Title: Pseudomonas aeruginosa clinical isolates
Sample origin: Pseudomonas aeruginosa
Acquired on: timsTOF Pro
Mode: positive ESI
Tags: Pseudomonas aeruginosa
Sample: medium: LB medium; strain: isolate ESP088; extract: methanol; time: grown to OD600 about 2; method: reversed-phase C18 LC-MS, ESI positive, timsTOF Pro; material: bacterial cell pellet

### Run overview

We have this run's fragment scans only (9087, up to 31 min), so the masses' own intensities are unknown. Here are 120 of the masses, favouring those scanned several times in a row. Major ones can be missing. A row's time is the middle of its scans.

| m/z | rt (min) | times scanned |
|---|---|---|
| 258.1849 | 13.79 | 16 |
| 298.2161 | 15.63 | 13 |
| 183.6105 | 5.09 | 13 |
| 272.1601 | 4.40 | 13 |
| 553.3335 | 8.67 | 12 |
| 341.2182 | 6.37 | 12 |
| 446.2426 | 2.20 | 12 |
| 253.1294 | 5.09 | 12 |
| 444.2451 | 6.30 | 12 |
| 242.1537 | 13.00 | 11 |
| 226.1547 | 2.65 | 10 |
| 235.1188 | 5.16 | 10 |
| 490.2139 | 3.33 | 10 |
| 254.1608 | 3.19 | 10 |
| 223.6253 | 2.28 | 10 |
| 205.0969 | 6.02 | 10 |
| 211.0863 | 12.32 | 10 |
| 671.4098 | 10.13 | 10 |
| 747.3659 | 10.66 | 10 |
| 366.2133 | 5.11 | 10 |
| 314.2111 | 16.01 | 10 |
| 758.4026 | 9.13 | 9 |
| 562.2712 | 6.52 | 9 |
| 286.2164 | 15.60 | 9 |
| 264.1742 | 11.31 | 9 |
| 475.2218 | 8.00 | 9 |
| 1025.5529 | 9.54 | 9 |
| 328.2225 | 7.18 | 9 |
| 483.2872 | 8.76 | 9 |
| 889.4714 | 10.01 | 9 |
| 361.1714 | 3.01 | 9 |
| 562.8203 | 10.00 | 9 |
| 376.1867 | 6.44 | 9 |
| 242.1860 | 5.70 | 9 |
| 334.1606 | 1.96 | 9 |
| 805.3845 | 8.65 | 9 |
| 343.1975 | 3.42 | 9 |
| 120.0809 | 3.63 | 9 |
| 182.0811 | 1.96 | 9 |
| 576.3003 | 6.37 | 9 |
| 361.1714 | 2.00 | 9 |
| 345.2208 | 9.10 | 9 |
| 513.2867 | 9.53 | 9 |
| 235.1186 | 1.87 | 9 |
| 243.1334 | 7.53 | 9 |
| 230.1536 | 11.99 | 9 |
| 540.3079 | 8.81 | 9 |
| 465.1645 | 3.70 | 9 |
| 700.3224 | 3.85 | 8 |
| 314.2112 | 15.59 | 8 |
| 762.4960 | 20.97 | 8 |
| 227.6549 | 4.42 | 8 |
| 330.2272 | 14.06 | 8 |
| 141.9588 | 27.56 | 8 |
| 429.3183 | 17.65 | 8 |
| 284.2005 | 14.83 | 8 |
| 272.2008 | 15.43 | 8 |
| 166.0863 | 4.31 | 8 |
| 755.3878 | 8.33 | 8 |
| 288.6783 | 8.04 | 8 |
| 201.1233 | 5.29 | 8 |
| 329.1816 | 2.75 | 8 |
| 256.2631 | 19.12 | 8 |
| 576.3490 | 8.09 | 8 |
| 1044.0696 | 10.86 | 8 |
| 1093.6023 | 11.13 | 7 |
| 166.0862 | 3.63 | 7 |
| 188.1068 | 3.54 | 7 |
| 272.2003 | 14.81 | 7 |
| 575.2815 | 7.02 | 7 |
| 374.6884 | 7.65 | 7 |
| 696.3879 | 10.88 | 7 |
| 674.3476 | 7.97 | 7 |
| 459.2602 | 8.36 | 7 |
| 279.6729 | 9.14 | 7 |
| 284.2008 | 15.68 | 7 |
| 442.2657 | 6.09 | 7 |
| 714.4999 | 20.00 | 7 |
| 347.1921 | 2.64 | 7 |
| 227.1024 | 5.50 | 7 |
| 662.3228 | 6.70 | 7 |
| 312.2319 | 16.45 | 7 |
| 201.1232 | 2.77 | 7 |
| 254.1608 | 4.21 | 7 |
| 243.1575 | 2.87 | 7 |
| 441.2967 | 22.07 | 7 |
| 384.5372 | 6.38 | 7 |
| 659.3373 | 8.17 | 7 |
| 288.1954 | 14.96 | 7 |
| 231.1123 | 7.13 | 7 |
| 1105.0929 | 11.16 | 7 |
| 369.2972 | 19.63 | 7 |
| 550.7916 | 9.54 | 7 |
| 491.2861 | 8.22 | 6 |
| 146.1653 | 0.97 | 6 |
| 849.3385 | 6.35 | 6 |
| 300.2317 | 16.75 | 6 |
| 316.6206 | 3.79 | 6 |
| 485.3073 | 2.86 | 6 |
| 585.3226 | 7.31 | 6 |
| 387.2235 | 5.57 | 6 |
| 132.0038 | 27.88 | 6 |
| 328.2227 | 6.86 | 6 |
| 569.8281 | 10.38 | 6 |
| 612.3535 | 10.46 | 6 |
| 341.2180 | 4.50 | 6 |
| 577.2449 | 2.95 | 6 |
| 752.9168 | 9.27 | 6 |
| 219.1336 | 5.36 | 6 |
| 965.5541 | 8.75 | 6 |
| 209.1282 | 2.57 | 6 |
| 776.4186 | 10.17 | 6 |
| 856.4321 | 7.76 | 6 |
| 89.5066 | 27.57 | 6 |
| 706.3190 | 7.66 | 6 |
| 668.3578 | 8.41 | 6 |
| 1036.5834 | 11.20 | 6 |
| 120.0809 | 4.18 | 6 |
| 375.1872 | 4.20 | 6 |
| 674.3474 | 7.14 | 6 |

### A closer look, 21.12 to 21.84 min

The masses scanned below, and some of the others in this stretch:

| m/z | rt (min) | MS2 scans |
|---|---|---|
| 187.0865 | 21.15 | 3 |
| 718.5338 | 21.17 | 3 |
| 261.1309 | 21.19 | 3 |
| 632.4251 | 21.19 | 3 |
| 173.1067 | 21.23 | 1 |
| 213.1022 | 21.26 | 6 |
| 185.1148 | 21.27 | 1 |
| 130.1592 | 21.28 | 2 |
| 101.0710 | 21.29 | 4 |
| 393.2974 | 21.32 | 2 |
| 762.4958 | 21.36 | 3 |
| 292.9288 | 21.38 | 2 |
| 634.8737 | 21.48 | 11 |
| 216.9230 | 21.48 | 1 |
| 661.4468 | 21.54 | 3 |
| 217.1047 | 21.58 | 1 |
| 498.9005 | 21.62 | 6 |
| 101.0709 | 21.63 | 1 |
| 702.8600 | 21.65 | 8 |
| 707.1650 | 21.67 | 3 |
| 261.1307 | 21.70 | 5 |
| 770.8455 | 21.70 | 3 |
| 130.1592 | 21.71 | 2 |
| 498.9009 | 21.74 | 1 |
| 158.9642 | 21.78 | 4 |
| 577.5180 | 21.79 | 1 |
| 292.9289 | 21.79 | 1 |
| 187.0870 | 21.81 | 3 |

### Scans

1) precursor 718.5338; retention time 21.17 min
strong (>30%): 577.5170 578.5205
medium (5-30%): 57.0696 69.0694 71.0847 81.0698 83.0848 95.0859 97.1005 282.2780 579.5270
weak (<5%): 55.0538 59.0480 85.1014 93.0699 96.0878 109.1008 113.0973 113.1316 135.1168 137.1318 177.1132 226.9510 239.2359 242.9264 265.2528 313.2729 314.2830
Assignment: phosphatidylethanolamine; PE 34:1; C39H76NO8P; [M+H]+.
Fragment ions: 55.0538 = C4H7+; 57.0696 = C4H9+; 69.0694 = C5H9+; 71.0847 = C5H11+; 81.0698 = C6H9+; 83.0848 = C6H11+; 95.0859 = C7H11+; 97.1005 = C7H13+; 239.2359 = C16H31O+; 282.2780 = C18H36NO+; 577.5170 = C37H69O4+ loss of C2H8NO4P

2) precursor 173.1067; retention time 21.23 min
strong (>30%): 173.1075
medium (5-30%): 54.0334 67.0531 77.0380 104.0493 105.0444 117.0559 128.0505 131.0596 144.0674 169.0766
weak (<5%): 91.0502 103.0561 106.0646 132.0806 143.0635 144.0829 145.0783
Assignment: Composition C11H13N2+; not identified further.
Fragment ions: 54.0334 = C3H4N+ loss of C8H9N; 77.0380 = C6H5+ loss of C5H8N2; 104.0493 = C7H6N+ loss of C4H7N; 105.0444 = C6H5N2+ loss of C5H8; 106.0646 = C7H8N+ loss of C4H5N; 128.0505 = C9H6N+ loss of C2H7N; 131.0596 = C8H7N2+ loss of C3H6; 132.0806 = C9H10N+ loss of C2H3N; 144.0674 = C9H8N2+•; 173.1075 = precursor

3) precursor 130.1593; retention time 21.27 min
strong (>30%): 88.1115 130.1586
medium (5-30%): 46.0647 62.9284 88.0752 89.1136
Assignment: Composition C8H20N+; not identified further.
Fragment ions: 46.0647 = C2H8N+ loss of C6H12; 88.1115 = C5H14N+ loss of C3H6; 130.1586 = precursor

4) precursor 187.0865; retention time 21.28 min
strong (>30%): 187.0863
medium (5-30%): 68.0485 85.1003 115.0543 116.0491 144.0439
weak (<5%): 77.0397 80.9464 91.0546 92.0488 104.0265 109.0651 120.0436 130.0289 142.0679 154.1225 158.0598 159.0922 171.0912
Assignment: Composition C11H11N2O+; not identified further.
Fragment ions: 68.0485 = C4H6N+ loss of C7H5NO; 91.0546 = C7H7+ loss of C4H4N2O; 92.0488 = C6H6N+ loss of C5H5NO; 104.0265 = C7H4O+•; 109.0651 = C7H9O+ loss of C4H2N2; 115.0543 = C9H7+ loss of C2H4N2O; 116.0491 = C8H6N+ loss of C3H5NO; 120.0436 = C7H6NO+ loss of C4H5N; 144.0439 = C9H6NO+ loss of C2H5N; 158.0598 = C10H8NO+ loss of CH3N; 159.0922 = C10H11N2+ loss of CO; 187.0863 = precursor

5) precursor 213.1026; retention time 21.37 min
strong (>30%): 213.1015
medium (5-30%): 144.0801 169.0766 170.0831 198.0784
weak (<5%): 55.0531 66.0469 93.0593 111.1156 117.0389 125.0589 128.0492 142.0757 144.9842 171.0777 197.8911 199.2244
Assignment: [M+H]+ of C13H12N2O. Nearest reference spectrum Harmine, COc1ccc2c(c1)[nH]c1c(C)nccc12; the fit is partial, so an isomer is as likely.
Fragment ions: 128.0492 = C9H6N+ loss of C4H7NO; 144.0801 = C10H10N+ loss of C3H3NO; 169.0766 = C11H9N2+ loss of C2H4O; 170.0831 = C11H10N2+•; 198.0784 = C12H10N2O+•; 213.1015 = precursor

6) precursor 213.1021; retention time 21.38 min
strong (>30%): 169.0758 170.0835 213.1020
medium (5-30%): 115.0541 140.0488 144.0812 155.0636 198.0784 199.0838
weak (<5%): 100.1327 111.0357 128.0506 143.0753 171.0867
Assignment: [M+H]+, C13H12N2O, c12cc(OC)ccc1c1ccnc(C)c1[nH]2, Harmine [level 2].
Fragment ions: 115.0541 = C9H7+ loss of C4H6N2O; 140.0488 = C10H6N+ loss of C3H7NO; 144.0812 = C10H10N+ loss of C3H3NO; 169.0758 = C11H9N2+ loss of C2H4O; 170.0835 = C11H10N2+•; 198.0784 = C12H10N2O+•; 213.1020 = precursor

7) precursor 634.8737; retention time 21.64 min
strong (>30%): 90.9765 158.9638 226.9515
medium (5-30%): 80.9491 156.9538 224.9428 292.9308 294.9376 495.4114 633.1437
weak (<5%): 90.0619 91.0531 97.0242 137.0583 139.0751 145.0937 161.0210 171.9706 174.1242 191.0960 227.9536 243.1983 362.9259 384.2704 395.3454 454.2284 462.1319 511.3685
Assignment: Reads as salt cluster ion.

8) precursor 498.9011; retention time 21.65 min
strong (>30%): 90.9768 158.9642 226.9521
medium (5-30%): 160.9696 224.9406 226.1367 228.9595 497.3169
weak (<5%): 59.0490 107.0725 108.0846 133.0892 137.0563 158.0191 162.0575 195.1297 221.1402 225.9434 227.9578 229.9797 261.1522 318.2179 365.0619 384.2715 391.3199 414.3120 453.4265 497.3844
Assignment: Reads as salt cluster ion.

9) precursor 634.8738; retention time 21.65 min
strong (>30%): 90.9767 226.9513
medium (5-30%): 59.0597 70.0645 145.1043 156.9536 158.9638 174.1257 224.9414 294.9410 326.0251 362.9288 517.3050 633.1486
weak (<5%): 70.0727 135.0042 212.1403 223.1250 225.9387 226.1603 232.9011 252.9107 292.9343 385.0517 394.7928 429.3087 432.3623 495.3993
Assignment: Reads as salt cluster ion.

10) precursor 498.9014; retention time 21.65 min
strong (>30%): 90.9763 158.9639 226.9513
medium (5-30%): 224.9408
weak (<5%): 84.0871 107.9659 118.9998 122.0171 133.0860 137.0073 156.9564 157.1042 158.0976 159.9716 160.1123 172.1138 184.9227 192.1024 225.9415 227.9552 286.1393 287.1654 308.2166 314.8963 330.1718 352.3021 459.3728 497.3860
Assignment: Reads as salt cluster ion.

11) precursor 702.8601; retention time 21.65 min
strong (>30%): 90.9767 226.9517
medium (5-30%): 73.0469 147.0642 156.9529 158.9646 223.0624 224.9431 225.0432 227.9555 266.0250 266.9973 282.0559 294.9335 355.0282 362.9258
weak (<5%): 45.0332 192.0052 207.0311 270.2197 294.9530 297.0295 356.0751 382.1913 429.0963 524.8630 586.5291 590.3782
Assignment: Reads as salt cluster ion. A better scan would help confirm this.

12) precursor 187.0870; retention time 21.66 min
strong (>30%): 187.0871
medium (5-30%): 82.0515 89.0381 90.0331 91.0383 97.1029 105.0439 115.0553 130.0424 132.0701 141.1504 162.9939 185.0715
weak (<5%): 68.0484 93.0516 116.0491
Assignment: Tentative composition C11H11N2O+. A better scan would help confirm this.

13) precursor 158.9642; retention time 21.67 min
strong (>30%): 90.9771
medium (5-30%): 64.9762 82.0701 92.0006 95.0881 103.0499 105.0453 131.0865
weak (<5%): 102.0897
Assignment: Reads as salt cluster ion.

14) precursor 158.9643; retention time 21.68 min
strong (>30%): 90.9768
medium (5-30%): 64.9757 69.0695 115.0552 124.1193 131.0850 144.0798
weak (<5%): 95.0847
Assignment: Reads as salt cluster ion. A better scan would help confirm this.

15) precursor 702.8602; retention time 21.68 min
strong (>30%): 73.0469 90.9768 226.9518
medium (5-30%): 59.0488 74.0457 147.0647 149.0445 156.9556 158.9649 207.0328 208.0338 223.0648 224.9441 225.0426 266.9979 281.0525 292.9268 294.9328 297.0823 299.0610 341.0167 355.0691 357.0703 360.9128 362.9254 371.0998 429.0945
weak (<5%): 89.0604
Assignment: Reads as salt cluster ion. A better scan would help confirm this.

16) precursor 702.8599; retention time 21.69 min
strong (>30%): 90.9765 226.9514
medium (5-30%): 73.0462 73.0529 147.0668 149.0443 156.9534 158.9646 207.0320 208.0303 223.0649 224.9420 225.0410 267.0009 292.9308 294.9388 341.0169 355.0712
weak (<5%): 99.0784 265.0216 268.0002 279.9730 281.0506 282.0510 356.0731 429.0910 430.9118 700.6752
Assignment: Reads as salt cluster ion. A better scan would help confirm this.

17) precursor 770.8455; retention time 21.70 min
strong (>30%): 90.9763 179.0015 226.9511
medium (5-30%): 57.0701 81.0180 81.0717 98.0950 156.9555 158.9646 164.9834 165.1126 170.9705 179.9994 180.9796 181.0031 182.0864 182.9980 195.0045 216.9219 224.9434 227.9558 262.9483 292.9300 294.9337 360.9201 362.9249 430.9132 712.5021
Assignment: Reads as salt cluster ion.

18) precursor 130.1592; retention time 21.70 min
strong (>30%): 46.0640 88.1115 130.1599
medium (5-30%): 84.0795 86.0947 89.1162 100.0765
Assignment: Composition C8H20N+; not identified further. A better scan would help confirm this.

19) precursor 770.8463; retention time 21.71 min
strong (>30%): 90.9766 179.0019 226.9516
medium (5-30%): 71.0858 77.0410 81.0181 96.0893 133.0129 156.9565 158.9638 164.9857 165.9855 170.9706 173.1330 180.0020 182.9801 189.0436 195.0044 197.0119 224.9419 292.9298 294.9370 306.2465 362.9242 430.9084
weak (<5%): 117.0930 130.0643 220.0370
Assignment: Reads as salt cluster ion.

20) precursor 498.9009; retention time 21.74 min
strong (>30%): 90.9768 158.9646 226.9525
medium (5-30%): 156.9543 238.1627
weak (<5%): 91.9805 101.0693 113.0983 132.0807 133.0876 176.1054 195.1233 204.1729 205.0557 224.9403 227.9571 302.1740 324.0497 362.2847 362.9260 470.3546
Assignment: Reads as salt cluster ion.

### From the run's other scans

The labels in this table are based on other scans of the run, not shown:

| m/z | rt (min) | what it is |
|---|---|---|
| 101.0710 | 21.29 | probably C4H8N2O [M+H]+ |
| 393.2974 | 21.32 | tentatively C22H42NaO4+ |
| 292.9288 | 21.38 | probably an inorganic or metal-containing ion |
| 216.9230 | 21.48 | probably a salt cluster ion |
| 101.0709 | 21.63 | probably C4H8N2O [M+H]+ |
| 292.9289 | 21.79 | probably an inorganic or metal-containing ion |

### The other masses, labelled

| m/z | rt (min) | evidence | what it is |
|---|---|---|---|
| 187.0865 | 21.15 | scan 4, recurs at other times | C11H11N2O+ (perhaps background, or a peak's tail) |
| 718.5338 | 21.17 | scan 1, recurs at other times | PE 34:1, C39H76NO8P [M+H]+ (perhaps background, or a peak's tail) |
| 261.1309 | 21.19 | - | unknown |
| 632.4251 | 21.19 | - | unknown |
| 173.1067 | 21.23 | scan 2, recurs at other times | C11H13N2+ (perhaps background, or a peak's tail) |
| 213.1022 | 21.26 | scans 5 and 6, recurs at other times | putatively Harmine, C13H12N2O [M+H]+ (perhaps background, or a peak's tail) |
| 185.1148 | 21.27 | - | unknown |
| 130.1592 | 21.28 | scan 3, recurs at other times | C8H20N+ (perhaps background, or a peak's tail) |
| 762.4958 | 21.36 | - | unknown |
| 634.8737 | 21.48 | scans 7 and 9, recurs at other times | probably a salt cluster ion (perhaps background, or a peak's tail) |
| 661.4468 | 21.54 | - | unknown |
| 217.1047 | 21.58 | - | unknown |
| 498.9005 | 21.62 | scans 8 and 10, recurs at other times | probably a salt cluster ion (perhaps background, or a peak's tail) |
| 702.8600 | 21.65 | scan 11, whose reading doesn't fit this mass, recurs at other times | unknown (perhaps background, or a peak's tail) |
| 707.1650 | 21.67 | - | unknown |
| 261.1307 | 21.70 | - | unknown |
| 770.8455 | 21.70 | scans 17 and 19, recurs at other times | probably a salt cluster ion (perhaps background, or a peak's tail) |
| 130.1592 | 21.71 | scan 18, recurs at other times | probably C8H20N+ (perhaps background, or a peak's tail) |
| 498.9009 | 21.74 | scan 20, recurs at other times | probably a salt cluster ion (perhaps background, or a peak's tail) |
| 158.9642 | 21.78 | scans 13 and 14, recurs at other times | probably a salt cluster ion (perhaps background, or a peak's tail) |
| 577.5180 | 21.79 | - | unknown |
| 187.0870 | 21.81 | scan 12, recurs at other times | tentatively C11H11N2O+ (perhaps background, or a peak's tail) |